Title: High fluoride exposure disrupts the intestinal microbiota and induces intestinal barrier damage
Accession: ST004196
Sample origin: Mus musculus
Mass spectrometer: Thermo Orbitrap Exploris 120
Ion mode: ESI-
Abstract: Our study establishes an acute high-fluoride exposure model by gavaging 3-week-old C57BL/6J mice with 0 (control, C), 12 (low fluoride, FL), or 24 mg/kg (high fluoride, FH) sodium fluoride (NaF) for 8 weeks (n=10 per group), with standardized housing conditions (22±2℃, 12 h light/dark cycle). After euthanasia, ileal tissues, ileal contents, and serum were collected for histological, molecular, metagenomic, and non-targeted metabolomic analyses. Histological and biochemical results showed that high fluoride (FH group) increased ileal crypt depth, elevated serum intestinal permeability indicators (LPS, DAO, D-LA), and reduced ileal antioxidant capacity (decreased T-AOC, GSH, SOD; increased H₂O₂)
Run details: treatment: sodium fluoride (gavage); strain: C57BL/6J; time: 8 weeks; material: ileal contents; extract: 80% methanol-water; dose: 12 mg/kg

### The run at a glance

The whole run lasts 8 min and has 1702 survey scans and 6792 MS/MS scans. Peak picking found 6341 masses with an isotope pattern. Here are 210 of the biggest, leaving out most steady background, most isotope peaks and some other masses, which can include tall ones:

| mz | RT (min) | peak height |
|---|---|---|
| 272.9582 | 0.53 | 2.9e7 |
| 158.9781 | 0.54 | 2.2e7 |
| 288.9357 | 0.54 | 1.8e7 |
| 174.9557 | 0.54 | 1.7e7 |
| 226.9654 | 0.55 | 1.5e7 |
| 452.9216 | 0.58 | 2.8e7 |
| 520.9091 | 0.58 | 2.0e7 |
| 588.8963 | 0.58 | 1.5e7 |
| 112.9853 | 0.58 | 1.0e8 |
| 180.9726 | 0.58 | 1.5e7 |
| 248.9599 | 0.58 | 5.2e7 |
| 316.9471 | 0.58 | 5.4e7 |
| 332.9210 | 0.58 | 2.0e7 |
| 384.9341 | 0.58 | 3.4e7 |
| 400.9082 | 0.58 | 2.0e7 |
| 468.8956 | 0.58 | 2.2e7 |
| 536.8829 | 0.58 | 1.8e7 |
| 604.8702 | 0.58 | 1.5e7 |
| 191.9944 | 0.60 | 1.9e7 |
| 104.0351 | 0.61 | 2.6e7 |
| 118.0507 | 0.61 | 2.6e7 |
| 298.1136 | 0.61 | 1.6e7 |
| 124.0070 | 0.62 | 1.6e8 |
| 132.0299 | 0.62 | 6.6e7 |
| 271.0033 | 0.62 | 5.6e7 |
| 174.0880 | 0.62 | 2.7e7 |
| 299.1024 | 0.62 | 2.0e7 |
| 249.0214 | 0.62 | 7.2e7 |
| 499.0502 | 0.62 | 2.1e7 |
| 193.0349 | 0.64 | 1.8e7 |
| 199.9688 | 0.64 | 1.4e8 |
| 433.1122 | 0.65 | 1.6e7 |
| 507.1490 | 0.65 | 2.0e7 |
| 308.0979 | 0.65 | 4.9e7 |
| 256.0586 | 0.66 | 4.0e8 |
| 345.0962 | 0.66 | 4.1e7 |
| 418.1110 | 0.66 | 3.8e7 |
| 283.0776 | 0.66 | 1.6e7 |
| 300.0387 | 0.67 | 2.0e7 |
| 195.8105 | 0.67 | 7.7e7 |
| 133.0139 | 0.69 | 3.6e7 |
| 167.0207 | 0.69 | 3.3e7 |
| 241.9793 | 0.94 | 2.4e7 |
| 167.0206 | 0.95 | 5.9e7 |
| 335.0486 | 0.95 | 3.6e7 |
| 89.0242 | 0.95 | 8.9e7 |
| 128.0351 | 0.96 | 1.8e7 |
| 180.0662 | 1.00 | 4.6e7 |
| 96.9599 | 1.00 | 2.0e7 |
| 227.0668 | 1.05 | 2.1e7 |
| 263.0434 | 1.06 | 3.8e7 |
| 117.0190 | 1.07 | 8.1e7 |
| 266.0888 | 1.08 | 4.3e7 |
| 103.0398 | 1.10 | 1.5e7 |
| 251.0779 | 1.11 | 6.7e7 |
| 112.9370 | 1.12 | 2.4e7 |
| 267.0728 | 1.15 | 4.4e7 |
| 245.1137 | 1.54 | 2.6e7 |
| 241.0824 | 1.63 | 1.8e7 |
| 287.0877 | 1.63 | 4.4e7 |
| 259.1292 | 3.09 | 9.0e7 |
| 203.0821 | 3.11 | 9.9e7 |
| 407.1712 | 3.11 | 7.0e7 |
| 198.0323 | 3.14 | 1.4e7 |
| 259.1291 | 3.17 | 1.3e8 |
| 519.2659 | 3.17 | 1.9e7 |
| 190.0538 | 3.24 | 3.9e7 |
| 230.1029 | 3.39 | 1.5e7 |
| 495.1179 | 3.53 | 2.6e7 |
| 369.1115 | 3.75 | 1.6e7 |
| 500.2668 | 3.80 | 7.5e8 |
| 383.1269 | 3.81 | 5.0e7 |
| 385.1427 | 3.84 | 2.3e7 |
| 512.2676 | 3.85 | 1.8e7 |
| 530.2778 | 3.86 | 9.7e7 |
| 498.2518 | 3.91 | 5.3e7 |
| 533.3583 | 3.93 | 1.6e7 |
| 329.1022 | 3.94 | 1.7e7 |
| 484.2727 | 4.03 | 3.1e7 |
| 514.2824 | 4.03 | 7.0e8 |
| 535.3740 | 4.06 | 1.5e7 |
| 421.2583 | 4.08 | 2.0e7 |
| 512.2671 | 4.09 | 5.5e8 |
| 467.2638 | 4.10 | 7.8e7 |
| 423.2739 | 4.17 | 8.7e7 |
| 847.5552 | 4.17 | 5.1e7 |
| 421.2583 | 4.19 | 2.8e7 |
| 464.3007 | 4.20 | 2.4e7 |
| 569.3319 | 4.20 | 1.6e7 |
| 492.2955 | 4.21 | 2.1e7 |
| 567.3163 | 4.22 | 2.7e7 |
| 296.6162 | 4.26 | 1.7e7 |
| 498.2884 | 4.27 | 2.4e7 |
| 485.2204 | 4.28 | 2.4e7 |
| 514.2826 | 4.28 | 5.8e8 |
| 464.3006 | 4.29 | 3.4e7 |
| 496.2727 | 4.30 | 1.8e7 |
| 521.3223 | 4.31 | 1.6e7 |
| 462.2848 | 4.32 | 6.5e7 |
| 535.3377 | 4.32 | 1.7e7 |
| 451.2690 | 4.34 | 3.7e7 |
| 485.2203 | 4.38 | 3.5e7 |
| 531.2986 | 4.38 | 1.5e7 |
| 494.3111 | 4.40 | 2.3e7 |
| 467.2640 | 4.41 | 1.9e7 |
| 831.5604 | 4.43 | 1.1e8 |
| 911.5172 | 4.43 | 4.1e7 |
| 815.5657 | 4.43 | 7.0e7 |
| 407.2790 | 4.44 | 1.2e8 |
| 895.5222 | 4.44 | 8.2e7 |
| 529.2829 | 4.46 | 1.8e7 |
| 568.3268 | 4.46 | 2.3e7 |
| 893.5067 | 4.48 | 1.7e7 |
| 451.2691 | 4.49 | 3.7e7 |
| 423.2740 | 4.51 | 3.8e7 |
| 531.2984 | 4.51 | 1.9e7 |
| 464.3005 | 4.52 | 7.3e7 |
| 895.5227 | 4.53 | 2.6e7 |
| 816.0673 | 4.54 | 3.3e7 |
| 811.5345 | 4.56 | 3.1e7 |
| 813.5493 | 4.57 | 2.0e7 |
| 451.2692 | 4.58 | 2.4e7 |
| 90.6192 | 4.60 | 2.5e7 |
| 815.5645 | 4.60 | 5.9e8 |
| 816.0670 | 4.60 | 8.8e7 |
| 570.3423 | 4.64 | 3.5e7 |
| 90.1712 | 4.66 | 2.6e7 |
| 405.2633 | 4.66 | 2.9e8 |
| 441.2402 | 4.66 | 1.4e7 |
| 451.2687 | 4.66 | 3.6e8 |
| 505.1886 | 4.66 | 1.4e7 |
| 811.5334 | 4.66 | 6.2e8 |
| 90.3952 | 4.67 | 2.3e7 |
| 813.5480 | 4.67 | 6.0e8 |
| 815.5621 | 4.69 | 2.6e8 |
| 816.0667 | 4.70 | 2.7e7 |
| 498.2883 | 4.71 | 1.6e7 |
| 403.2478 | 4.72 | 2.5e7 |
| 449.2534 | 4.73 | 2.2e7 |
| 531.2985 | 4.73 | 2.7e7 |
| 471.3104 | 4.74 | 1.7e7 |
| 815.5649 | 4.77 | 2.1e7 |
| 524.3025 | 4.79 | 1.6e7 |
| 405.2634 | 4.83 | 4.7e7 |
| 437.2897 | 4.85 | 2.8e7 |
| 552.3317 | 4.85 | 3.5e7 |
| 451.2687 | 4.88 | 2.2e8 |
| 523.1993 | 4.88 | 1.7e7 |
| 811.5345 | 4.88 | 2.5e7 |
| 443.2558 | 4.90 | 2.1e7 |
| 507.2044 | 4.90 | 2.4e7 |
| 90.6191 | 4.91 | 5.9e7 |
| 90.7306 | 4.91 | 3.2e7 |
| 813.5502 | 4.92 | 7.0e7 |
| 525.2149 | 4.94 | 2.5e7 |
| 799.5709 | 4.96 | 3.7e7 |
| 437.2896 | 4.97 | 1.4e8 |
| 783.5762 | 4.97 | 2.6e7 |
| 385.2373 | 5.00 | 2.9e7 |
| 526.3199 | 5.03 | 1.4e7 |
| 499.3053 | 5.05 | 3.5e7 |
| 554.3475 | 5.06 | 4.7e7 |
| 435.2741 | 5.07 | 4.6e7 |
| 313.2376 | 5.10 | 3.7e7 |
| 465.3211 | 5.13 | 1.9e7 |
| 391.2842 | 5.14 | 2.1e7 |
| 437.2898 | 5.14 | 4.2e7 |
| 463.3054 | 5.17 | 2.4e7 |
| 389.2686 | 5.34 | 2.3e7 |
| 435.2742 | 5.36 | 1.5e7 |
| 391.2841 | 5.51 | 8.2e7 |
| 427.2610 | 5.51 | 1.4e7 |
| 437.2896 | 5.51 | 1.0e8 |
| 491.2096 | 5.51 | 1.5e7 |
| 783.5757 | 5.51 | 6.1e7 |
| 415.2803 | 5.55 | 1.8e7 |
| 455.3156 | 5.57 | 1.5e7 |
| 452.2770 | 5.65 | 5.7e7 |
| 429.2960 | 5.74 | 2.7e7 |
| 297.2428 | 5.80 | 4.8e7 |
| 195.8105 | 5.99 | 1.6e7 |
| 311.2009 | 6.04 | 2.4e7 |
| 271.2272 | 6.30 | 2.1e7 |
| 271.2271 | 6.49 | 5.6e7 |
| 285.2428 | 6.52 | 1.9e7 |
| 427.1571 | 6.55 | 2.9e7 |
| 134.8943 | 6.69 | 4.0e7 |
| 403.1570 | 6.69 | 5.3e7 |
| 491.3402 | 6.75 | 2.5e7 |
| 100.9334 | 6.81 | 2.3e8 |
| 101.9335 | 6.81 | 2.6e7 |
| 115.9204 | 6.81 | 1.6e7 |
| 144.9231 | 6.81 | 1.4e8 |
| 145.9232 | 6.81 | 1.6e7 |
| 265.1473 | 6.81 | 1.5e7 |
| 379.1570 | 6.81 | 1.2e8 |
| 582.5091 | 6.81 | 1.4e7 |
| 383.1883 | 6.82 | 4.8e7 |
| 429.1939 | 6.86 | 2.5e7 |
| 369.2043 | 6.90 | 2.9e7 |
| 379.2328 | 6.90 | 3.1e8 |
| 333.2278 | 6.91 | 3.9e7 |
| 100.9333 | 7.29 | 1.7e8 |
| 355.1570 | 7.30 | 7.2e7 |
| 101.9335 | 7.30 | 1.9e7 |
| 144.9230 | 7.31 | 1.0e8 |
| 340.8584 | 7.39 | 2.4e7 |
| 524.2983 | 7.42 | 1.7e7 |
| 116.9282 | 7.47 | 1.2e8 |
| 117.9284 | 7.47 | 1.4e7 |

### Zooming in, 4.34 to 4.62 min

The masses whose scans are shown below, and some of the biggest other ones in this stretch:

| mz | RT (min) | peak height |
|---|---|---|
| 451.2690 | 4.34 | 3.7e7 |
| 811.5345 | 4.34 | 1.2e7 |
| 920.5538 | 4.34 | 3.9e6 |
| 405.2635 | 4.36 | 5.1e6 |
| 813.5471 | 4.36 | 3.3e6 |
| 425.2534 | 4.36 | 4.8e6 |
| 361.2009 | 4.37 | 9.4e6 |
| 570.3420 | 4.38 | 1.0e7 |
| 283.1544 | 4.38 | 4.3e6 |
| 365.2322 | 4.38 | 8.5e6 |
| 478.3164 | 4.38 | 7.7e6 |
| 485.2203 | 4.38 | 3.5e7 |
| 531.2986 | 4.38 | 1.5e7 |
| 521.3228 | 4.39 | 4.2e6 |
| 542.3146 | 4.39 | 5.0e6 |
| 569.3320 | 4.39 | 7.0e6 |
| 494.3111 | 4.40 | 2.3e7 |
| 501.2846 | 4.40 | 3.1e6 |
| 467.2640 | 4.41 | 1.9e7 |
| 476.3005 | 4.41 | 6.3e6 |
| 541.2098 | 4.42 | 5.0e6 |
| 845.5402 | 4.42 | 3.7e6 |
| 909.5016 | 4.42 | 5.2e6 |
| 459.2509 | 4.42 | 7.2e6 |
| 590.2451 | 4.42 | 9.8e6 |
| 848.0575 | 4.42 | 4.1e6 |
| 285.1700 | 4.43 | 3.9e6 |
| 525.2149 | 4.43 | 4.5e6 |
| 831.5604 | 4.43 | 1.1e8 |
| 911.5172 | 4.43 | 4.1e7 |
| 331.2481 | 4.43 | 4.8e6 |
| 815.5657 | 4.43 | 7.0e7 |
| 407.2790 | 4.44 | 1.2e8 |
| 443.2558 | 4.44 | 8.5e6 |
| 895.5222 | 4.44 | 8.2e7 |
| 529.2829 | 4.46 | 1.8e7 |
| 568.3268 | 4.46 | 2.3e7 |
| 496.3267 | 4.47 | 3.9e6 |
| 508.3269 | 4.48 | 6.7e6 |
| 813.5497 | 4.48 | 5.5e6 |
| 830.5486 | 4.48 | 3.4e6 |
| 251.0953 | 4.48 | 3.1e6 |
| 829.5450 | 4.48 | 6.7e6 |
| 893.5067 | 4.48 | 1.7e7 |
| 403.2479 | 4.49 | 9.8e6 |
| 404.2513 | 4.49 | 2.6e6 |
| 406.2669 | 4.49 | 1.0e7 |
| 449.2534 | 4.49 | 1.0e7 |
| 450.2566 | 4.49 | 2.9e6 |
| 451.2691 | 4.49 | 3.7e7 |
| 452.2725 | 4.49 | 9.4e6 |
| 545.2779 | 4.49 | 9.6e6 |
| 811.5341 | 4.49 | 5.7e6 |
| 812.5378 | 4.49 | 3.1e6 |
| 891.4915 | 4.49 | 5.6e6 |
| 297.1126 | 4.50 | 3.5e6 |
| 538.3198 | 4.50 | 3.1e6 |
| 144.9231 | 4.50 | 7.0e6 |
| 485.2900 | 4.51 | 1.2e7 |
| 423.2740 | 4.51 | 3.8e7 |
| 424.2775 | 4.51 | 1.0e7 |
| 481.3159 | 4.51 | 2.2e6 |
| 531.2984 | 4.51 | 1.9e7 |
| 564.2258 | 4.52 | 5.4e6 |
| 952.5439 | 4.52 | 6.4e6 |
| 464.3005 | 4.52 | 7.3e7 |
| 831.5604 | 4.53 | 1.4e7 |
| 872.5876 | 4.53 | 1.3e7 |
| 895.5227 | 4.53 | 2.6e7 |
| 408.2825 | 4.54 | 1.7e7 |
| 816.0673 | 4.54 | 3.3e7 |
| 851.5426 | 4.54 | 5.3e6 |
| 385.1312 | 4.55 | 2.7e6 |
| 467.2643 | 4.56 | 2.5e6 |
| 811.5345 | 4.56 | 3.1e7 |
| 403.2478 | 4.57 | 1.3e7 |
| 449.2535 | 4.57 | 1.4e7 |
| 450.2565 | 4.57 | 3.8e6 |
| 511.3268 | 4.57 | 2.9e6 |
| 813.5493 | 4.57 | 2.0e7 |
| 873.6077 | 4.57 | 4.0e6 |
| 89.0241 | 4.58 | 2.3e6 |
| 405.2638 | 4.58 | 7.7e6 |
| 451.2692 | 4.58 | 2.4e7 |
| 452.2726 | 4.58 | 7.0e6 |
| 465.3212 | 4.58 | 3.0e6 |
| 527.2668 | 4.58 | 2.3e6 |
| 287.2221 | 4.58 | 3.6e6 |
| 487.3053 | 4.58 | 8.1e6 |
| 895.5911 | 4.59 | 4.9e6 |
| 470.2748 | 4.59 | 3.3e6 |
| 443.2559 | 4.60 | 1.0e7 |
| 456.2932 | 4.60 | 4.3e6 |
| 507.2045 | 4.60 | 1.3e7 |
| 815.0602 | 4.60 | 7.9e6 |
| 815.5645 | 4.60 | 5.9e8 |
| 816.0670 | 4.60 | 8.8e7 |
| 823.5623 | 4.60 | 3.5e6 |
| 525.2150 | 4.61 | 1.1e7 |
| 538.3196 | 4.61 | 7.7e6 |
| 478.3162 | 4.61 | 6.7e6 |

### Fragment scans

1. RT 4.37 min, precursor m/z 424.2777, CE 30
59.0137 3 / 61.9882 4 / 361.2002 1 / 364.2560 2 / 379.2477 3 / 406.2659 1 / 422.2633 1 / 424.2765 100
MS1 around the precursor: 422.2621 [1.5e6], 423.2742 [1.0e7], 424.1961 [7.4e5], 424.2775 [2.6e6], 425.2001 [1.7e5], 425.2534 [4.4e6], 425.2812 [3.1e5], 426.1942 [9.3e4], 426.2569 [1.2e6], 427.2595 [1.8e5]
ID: Mass differences fit C2H4O2 to 364.2560.

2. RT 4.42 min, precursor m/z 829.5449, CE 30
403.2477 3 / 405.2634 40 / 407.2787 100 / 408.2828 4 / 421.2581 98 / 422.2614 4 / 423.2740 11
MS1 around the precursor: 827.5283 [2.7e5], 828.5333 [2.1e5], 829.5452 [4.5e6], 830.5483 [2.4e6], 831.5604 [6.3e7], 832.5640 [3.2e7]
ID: Ion formula probably C48H77O11-. A better scan would help confirm this. Confidence 0.71.
Annotated peaks:
  423.2740 C24H39O6-
  421.2581 C24H37O6-
  407.2787 C24H39O5-
  405.2634 C24H37O5-

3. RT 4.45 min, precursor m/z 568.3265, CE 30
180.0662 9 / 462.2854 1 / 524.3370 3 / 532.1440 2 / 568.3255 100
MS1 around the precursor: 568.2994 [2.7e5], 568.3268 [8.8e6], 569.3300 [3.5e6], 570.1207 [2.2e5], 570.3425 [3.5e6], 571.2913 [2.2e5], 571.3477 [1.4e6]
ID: C33H46NO7-; most likely C33H47NO7 as [M-H]-. No structure assigned. Confidence 0.99.
Possible structures for C33H47NO7 [M-H]- (probability):
  CC(CCC(=O)NC(Cc1ccc(O)cc1)C(=O)O)C1CCC2C3C(O)CC4CC(O)CCC4(C)C3CC(=O)C12C (in silico) (0.10)
  CC(CCC(=O)NC(Cc1ccc(O)cc1)C(=O)O)C1CCC2C3C(=O)C(O)C4CC(O)CCC4(C)C3CCC12C (in silico) (0.05)
  none of these (0.85)
Annotated peaks:
  568.3255 C33H46NO7- precursor
  524.3370 C32H46NO5-
  462.2854 C26H40NO6-
  180.0662 C9H10NO3-

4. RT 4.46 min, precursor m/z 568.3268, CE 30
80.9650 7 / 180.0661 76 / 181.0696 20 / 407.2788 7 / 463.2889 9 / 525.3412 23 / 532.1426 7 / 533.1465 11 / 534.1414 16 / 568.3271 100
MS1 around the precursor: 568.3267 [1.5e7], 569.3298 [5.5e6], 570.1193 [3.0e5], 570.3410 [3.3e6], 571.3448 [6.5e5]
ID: C33H46NO7-; most likely C33H47NO7 as [M-H]-. No structure assigned.

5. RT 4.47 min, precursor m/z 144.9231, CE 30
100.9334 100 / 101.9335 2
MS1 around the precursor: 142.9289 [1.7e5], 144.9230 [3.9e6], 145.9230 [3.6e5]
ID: Reads as inorganic or metal-containing ion. A better scan would help confirm this. Confidence 0.78.

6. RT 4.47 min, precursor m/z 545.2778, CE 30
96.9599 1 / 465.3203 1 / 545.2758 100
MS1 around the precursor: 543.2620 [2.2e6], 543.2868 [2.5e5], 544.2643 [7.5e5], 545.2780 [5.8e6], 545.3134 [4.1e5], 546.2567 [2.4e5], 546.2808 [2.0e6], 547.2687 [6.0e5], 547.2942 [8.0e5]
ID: Ion formula C27H45O9S-; adduct and structure open. Confidence 0.98.
Annotated peaks:
  545.2758 C27H45O9S- precursor
  465.3203 C27H45O6-
  96.9599 HO4S-

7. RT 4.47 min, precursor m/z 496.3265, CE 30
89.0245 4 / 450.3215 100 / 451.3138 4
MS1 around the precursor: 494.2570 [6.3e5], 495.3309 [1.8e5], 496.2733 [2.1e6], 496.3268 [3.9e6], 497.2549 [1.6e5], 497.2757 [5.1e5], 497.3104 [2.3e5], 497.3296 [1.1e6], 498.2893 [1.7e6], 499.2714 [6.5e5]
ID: Ion formula C27H46NO7-; adduct and structure open. Confidence 0.96.
Annotated peaks:
  450.3215 C26H44NO5-

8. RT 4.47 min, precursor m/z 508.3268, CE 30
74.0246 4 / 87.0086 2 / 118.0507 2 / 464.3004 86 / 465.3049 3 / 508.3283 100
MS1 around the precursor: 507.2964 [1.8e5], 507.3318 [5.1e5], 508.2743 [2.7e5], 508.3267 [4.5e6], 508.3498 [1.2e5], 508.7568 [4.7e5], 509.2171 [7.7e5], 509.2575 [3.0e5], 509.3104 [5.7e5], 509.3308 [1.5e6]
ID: Likely Thr-CA, CC(O)C(NC(=O)CCC(C)C1CCC2C3C(O)CC4CC(O)CCC4(C)C3CC(O)C12C)C(=O)O or a close isomer (C28H47NO7, [M-H]-). Confidence 0.78. Likely class: Steroids and steroid derivatives.
Annotated peaks:
  508.3283 C28H46NO7- precursor
  464.3004 C26H42NO6-
  74.0246 C2H4NO2-

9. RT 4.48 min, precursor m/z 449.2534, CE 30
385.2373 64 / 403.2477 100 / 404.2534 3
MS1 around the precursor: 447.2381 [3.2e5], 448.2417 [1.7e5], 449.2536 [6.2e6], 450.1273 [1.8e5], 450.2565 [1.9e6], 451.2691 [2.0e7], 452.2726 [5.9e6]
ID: Ion formula C25H37O7-; adduct and structure open. Confidence 0.99.
Annotated peaks:
  403.2477 C24H35O5-
  385.2373 C24H33O4-

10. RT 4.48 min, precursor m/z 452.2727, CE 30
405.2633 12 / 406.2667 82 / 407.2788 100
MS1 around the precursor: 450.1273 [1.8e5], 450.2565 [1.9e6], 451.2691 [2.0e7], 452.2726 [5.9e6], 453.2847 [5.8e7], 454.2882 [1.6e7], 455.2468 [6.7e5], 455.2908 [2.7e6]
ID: Ion formula C25H39O7-; adduct and structure open. What was isolated is the M+1 isotope of that ion. Confidence 0.98.

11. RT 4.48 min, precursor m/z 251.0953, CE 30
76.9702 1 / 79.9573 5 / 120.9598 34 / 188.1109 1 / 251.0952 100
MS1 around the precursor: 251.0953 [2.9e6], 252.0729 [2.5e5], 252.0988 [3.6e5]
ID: C10H19O5S-; most likely C10H20O5S as [M-H]-. No structure assigned. Confidence 1.00.
Possible structures for C10H20O5S [M-H]- (probability):
  2-octoxy-2-oxoethanesulfonic acid, CCCCCCCCOC(=O)CS(=O)(=O)O (0.47)
  2-(6-methylheptoxy)-2-oxoethanesulfonic acid, CC(C)CCCCCOC(=O)CS(=O)(=O)O (0.06)
  CCCCC(CC)COC(=O)CS(=O)(=O)O (in silico) (0.05)
  none of these (0.42)
Annotated peaks:
  251.0952 C10H19O5S- precursor
  120.9598 C2HO4S-

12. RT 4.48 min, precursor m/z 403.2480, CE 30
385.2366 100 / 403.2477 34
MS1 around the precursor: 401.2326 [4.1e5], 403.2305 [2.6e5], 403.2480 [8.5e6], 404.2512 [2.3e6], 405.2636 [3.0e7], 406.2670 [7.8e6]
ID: Appears at about the same time as scan 9, whose fragments include this mass, so it may be a piece broken off in the ion source. Going by this scan only: C24H35O5-; most likely C24H36O5 as [M-H]-. No structure assigned. Confidence 0.96.
Annotated peaks:
  403.2477 C24H35O5- precursor
  385.2366 C24H33O4-

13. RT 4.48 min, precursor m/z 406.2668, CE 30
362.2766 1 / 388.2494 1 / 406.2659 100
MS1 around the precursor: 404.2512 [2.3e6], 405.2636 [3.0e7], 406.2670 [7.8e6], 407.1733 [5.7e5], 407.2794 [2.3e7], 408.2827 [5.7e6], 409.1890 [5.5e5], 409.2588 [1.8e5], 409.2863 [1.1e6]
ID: Ion formula probably C24H37O5-. What was isolated is the M+1 isotope of that ion.

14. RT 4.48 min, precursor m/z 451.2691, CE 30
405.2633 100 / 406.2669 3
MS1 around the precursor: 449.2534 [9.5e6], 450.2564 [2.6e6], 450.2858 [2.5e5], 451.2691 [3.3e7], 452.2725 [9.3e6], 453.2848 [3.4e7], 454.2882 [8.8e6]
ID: Ion formula C25H39O7-; adduct and structure open. Confidence 1.00.
Annotated peaks:
  405.2633 C24H37O5-

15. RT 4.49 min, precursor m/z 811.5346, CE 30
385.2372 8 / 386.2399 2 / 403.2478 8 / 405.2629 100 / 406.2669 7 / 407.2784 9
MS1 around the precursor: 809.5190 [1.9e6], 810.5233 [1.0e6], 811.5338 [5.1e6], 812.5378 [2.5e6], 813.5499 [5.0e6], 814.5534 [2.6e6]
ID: Ion formula probably C48H75O10-. Confidence 0.89. Likely class: Steroids and steroid derivatives.
Annotated peaks:
  407.2784 C24H39O5-
  405.2629 C24H37O5-
  403.2478 C24H35O5-
  385.2372 C24H33O4-

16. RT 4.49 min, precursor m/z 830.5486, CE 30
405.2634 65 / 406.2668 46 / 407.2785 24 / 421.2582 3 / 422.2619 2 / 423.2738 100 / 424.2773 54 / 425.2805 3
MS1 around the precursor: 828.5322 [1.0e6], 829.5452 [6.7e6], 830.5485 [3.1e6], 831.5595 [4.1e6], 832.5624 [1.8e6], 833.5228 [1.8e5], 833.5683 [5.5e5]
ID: Ion formula probably C48H77O11-. Confidence 0.70. Likely class: Steroids and steroid derivatives. What was isolated is the M+1 isotope of that ion.

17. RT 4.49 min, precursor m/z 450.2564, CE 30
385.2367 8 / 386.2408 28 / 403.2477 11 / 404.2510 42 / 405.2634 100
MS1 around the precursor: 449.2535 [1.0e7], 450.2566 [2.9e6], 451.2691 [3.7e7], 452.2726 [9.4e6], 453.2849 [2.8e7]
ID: Ion formula C25H37O7-; adduct and structure open. What was isolated is the M+1 isotope of that ion. Confidence 0.96.

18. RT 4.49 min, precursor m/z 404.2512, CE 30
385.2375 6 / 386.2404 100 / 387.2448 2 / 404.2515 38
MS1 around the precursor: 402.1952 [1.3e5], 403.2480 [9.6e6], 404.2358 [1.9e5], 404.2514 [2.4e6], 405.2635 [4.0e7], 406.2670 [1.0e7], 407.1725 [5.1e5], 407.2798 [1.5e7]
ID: Ion formula C24H35O5-; adduct and structure open. What was isolated is the M+1 isotope of that ion.

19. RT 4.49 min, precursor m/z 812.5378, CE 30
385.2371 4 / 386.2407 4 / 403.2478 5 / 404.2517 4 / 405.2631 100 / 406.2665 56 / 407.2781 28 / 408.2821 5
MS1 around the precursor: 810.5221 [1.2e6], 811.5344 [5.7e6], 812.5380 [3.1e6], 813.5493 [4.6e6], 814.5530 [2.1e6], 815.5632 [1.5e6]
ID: Ion formula C48H75O10-; adduct and structure open. What was isolated is the M+1 isotope of that ion. Confidence 0.96.

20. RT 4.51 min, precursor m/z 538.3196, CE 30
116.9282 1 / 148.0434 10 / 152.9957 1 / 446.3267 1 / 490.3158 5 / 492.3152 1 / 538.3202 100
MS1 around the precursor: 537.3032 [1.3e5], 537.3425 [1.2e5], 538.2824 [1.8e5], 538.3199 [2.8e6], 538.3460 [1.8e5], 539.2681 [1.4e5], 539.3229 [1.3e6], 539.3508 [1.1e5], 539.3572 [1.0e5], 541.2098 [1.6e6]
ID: Ion formula C29H48NO6S-; adduct and structure open. Confidence 0.98. Likely class: Steroids and steroid derivatives.
Annotated peaks:
  538.3202 C29H48NO6S- precursor
  492.3152 C28H46NO4S-
  490.3158 C28H44NO6-
  446.3267 C27H44NO4-
  148.0434 C5H10NO2S-

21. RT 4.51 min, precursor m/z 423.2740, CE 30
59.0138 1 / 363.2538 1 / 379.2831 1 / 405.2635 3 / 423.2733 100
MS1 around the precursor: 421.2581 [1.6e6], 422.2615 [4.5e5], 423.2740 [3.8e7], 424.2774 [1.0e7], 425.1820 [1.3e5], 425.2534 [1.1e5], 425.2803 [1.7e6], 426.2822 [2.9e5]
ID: Ion formula C24H39O6-; adduct and structure open. Confidence 1.00.
Annotated peaks:
  423.2733 C24H39O6- precursor
  405.2635 C24H37O5-
  363.2538 C22H35O4-
  59.0138 C2H3O2-

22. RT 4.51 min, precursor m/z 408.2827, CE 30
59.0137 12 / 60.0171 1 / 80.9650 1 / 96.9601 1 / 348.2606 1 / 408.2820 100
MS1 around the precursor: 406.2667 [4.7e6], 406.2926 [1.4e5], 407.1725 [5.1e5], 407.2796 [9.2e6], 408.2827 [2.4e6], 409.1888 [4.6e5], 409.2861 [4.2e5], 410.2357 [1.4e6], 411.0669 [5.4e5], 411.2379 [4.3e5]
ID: Ion formula C24H39O5-; adduct and structure open. What was isolated is the M+1 isotope of that ion. Confidence 0.95.

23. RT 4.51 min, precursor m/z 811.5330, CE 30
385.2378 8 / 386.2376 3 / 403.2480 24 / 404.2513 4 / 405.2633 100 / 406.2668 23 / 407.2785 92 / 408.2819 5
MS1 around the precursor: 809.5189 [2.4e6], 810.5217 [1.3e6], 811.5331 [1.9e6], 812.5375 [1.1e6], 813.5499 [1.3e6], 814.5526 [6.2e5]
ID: Ion formula probably C48H75O10-. Confidence 0.89.
Annotated peaks:
  407.2785 C24H39O5-
  405.2633 C24H37O5-
  403.2480 C24H35O5-
  385.2378 C24H33O4-

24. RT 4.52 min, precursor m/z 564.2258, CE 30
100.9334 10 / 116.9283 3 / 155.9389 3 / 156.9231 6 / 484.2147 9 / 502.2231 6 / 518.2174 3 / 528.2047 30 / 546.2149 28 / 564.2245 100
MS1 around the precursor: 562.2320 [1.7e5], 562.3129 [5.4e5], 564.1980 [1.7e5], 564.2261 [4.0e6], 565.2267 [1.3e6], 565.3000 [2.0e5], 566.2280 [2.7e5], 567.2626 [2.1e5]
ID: Mass differences fit H2O to 546.2149, 2 H2O to 528.2047.

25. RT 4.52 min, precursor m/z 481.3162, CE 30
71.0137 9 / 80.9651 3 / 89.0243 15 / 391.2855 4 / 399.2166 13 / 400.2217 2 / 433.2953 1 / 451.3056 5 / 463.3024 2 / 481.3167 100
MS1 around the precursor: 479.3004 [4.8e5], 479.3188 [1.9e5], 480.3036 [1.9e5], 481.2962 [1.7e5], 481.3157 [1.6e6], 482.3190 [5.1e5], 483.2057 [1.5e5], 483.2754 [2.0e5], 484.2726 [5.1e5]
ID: Mass differences fit CH2O to 451.3056.

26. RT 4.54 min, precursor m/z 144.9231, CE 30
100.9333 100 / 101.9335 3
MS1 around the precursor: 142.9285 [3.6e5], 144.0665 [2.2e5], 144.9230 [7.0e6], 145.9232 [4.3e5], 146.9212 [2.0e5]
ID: Reads as inorganic or metal-containing ion. A better scan would help confirm this. Confidence 0.77.

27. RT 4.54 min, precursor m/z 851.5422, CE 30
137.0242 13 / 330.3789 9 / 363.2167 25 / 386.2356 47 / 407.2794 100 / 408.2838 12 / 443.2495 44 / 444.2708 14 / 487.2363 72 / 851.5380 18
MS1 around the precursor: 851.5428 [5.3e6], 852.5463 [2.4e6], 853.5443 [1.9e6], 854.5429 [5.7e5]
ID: Ion formula C48H80ClO10-; adduct and structure open. This ion alone may not settle the call. Confidence 0.96.
Annotated peaks:
  851.5380 C48H80ClO10- precursor
  444.2708 C23H40O8-•
  443.2495 C31H36Cl-
  407.2794 C24H39O5-
  363.2167 C21H31O5-
  137.0242 C7H5O3-

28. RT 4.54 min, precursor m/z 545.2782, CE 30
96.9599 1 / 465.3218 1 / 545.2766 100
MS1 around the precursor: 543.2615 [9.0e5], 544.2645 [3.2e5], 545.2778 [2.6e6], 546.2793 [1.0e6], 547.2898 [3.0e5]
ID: Ion formula C27H45O9S-; adduct and structure open. Confidence 0.98.
Annotated peaks:
  545.2766 C27H45O9S- precursor
  465.3218 C27H45O6-
  96.9599 HO4S-

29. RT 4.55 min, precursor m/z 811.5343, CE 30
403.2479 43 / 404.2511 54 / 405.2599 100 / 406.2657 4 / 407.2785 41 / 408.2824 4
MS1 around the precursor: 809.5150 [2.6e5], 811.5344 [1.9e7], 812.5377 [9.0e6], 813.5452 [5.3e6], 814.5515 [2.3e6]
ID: Ion formula probably C48H75O10-. Confidence 0.89.
Annotated peaks:
  407.2785 C24H39O5-
  404.2511 C31H32-•
  403.2479 C24H35O5-

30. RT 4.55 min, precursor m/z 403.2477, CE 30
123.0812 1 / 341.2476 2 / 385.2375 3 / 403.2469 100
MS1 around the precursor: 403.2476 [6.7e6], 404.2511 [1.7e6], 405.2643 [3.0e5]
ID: Appears at about the same time as scan 23, whose fragments include this mass, so it may be a piece broken off in the ion source. Without that clue: C24H35O5-; most likely C24H36O5 as [M-H]-. No structure assigned. Confidence 0.98.
Possible structures for C24H36O5 [M-H]- (probability):
  7alpha,12alpha-dihydroxy-3-oxochol-4-en-24-oate, CC(CCC(=O)O)C1CCC2C3C(O)CC4=CC(=O)CCC4(C)C3CC(O)C12C (0.10)
  C=C1C(=CC=C2CCCC3(C)C2CCC3C(C)CC(O)C(=O)O)CC(O)CC1O (0.10)
  3alpha,11-Dihydroxy-12-oxo-5beta-chol-9(11)-en-24-oic Acid, CC(CCC(=O)O)C1CCC2C3CCC4CC(O)CCC4(C)C3=C(O)C(=O)C12C (0.08)
  CC(CCC(=O)O)C1CC(=O)C2=C3CCC4CC(O)CCC4(C)C3CC(O)C21C (0.07)
  3alpha-Hydroxy-1,7-dioxo-5beta-cholan-24-oic Acid, CC(CCC(=O)O)C1CCC2C3C(=O)CC4CC(O)CC(=O)C4(C)C3CCC12C (0.05)
  none of these (0.60)
Annotated peaks:
  403.2469 C24H35O5- precursor
  385.2375 C24H33O4-
  341.2476 C23H33O2-
  123.0812 C8H11O-

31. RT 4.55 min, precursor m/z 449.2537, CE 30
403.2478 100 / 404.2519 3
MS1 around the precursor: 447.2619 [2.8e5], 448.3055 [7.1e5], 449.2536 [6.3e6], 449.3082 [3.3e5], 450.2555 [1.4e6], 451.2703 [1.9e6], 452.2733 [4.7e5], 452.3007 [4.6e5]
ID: Comes out with scan 30, and together they fit one molecule, C24H36O5, as [M-H]- there and [M+HCOO]- here. That would make the ion C25H37O7-.
Annotated peaks:
  403.2478 C24H35O5-

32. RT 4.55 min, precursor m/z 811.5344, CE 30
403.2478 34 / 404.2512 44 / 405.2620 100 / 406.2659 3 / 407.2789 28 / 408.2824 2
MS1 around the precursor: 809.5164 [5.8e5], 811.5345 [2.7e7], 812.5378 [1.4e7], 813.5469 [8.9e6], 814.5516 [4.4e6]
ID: Ion formula probably C48H75O10-. Confidence 0.89. Likely class: Steroids and steroid derivatives.
Annotated peaks:
  407.2789 C24H39O5-
  404.2512 C31H32-•
  403.2478 C24H35O5-

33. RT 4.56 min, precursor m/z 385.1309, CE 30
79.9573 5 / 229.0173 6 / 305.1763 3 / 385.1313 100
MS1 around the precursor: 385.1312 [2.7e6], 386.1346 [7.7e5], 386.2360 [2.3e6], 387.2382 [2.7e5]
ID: C18H25O7S-; most likely C18H26O7S as [M-H]-. No structure assigned. Confidence 0.98.
Possible structures for C18H26O7S [M-H]- (probability):
  Cc1c(OS(=O)(=O)O)cc2c(c1C)OC(C)(CCCC(C)C(=O)O)CC2 (in silico) (0.20)
  none of these (0.80)
Annotated peaks:
  385.1313 C18H25O7S- precursor
  229.0173 C9H9O5S-

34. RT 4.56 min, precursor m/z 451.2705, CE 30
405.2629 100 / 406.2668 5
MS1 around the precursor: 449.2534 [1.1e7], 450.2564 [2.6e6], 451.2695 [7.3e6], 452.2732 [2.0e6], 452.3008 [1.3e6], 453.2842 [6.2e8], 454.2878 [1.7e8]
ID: Ion formula C25H39O7-; adduct and structure open. Confidence 1.00.
Annotated peaks:
  405.2629 C24H37O5-

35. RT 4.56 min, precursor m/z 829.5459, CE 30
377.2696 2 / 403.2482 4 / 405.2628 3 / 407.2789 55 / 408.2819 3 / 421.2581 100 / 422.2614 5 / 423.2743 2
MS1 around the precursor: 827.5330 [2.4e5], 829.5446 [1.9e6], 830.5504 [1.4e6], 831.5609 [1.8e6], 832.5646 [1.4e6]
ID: Ion formula probably C48H77O11-. This ion alone may not settle the call. Confidence 0.87.
Annotated peaks:
  421.2581 C24H37O6-
  407.2789 C24H39O5-

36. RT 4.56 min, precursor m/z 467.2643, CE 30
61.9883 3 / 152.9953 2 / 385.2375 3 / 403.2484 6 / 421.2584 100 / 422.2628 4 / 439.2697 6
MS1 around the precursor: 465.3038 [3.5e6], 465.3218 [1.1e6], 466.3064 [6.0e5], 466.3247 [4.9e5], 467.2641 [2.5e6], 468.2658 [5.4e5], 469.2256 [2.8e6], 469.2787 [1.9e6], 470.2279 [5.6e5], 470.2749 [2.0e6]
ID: Ion formula C25H39O8-; adduct and structure open. Confidence 1.00.
Annotated peaks:
  439.2697 C24H39O7-
  421.2584 C24H37O6-
  403.2484 C24H35O5-

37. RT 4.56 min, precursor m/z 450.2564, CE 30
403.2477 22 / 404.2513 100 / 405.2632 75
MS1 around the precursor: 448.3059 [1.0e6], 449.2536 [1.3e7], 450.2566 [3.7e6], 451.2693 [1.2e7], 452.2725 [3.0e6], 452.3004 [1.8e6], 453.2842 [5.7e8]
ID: Ion formula C25H37O7-; adduct and structure open. What was isolated is the M+1 isotope of that ion.

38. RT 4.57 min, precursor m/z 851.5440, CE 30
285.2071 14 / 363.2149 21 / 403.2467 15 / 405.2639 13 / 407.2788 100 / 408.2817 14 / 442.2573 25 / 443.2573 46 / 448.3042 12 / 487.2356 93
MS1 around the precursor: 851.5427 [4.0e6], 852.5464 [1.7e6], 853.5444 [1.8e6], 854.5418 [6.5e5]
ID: Ion formula C48H80ClO10-; adduct and structure open. This ion alone may not settle the call. Confidence 0.96.
Annotated peaks:
  442.2573 C23H38O8-•
  407.2788 C24H39O5-
  405.2639 C24H37O5-
  285.2071 C16H29O4-

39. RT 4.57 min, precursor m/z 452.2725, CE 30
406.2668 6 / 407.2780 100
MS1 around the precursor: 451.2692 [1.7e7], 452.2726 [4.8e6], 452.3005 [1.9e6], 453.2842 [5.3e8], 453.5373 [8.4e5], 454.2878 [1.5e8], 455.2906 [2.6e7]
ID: Ion formula C25H39O7-; adduct and structure open. What was isolated is the M+1 isotope of that ion.

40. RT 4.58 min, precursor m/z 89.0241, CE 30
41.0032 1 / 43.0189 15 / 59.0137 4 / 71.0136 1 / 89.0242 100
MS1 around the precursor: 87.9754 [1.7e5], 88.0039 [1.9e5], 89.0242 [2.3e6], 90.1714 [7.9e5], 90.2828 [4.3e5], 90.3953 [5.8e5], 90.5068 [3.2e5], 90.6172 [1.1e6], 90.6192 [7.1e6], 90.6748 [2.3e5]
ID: Ion formula C3H5O3-; adduct and structure open. Confidence 1.00.
Annotated peaks:
  89.0242 C3H5O3- precursor
  71.0136 C3H3O2-
  59.0137 C2H3O2-
  43.0189 C2H3O-
  41.0032 C2HO-

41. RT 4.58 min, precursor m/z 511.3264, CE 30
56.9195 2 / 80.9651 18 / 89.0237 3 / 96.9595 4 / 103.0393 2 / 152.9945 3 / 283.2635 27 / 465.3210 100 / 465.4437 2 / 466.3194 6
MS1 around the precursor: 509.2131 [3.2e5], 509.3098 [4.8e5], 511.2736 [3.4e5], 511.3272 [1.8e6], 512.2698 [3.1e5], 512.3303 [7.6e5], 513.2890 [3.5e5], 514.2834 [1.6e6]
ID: Ion formula probably C28H47O8-. Confidence 0.89. Likely class: Steroids and steroid derivatives.
Annotated peaks:
  465.3210 C27H45O6-
  283.2635 C18H35O2-

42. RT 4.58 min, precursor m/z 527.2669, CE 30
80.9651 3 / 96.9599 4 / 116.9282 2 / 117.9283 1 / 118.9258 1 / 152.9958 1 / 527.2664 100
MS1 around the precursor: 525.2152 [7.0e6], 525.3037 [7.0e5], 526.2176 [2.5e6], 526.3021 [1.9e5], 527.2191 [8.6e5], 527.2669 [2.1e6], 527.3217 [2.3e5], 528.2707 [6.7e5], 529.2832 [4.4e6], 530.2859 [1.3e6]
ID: Ion formula probably C27H43O8S-. This ion alone may not settle the call. Confidence 0.86.
Annotated peaks:
  527.2664 C27H43O8S- precursor
  96.9599 HO4S-
  80.9651 HO3S-

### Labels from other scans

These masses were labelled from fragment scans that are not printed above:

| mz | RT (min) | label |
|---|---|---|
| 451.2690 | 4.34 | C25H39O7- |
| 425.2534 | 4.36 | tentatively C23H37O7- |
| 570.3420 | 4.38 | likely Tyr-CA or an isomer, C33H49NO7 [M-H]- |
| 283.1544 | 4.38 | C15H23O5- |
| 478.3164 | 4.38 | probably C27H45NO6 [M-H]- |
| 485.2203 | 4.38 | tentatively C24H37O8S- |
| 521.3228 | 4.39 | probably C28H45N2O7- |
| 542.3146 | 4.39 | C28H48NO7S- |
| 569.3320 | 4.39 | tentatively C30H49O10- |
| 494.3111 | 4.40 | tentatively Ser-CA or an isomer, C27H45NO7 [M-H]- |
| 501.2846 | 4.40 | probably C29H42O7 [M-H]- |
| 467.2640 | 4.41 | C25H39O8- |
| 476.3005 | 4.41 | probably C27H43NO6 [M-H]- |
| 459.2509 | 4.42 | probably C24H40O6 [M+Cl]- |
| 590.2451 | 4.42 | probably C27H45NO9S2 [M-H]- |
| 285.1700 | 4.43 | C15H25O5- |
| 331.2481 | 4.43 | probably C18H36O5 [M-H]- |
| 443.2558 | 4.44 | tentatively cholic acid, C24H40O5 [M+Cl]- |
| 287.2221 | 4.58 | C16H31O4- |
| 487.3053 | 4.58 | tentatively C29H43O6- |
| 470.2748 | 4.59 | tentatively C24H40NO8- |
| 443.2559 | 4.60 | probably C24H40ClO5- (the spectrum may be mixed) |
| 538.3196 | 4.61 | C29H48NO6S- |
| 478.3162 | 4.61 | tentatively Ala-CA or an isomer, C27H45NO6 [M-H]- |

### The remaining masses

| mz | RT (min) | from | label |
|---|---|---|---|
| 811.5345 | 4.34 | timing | probably [2M-H]- of the molecule that gives 451.2690 (C24H38O5) |
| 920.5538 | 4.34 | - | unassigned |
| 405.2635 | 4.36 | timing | probably [M-H]- of the molecule that gives 451.2690 (C24H38O5) |
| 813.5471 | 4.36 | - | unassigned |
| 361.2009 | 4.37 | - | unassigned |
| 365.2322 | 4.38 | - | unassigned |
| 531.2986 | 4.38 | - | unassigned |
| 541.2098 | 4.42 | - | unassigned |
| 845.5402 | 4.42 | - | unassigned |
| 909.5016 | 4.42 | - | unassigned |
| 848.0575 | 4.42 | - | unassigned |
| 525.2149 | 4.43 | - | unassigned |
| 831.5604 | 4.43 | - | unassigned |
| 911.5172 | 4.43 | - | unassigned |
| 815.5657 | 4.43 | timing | probably [2M-H]- of the molecule that gives 443.2558 (tentatively cholic acid) |
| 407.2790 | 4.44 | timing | probably [M-H]- of the molecule that gives 443.2558 (tentatively cholic acid) |
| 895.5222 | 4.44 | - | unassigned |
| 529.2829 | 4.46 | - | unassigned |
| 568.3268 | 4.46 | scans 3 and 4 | probably C33H47NO7 [M-H]- |
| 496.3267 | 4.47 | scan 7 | C27H46NO7- |
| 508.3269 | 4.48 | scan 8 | likely Thr-CA or an isomer, C28H47NO7 [M-H]- |
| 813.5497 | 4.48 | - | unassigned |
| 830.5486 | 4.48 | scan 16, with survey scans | probably an isotope peak of 829.5450 |
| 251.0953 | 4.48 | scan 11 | probably C10H20O5S [M-H]- |
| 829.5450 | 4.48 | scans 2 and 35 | tentatively C48H77O11- |
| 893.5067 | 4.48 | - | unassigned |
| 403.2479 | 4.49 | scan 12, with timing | C24H35O5-, probably an in-source fragment of the molecule that gives 449.2534 (C25H37O7-) |
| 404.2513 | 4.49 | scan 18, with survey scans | probably an isotope peak of 403.2479 |
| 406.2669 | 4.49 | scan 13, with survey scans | probably an isotope peak of 405.2635 |
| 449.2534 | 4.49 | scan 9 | C25H37O7- |
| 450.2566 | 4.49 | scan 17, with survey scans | probably an isotope peak of 449.2534 |
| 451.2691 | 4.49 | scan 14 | C25H39O7- |
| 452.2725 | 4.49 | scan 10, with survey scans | probably an isotope peak of 451.2691 |
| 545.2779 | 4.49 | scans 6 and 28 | C27H45O9S- |
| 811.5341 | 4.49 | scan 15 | tentatively C48H75O10- |
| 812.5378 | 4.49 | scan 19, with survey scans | probably an isotope peak of 811.5341 |
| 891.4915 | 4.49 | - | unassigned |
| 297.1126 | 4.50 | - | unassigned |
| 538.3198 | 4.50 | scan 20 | C29H48NO6S- |
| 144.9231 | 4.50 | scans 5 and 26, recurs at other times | probably an inorganic or metal-containing ion (perhaps background, or a peak's tail) |
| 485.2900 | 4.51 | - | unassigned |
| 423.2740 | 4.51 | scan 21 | C24H39O6- |
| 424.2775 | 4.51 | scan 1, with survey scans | probably an isotope peak of 423.2740 |
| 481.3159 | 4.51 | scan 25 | unassigned |
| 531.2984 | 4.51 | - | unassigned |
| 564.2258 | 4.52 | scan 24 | unassigned |
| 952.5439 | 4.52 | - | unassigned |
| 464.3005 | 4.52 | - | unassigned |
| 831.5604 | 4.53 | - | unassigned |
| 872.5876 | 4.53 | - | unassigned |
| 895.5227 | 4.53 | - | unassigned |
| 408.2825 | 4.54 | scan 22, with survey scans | probably an isotope peak of 407.2790 |
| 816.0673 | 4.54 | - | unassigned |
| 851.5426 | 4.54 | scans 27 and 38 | probably C48H80ClO10- |
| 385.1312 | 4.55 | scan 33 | probably C18H26O7S [M-H]- |
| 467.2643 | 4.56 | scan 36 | C25H39O8- |
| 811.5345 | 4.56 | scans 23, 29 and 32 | tentatively C48H75O10- |
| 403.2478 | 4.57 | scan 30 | probably C24H36O5 [M-H]- |
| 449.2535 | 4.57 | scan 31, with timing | probably [M+HCOO]- of the molecule that gives 403.2478 (C24H36O5) |
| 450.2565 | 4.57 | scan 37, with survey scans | probably an isotope peak of 449.2535 |
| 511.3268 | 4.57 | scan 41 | tentatively C28H47O8- |
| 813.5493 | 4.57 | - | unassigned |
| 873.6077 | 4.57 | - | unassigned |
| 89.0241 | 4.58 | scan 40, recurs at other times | C3H5O3- (perhaps background, or a peak's tail) |
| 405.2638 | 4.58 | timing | probably an in-source fragment of the molecule that gives 811.5345 (tentatively C48H75O10-) |
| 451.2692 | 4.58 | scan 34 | C25H39O7- |
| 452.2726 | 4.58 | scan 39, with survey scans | probably an isotope peak of 451.2692 |
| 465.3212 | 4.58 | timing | probably an in-source fragment of the molecule that gives 511.3268 (tentatively C28H47O8-) |
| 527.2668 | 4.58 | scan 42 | tentatively C27H43O8S- |
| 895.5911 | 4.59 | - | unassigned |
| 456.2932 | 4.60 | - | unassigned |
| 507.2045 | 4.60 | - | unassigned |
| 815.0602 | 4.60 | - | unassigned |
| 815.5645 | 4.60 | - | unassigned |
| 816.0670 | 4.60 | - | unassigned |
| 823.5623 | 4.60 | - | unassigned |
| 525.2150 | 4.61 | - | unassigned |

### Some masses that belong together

- At 4.34 min, 3 masses probably come from one molecule, C24H38O5: 451.2690 [M+HCOO]-, 405.2635 [M-H]- and 811.5345 [2M-H]-.
- At 4.44 min, 3 masses probably come from one molecule, tentatively cholic acid (C24H40O5): 443.2558 [M+Cl]-, 407.2790 [M-H]- and 815.5657 [2M-H]-.
- At 4.57 min, 2 masses probably come from one molecule, C24H36O5: 403.2478 [M-H]- and 449.2535 [M+HCOO]-.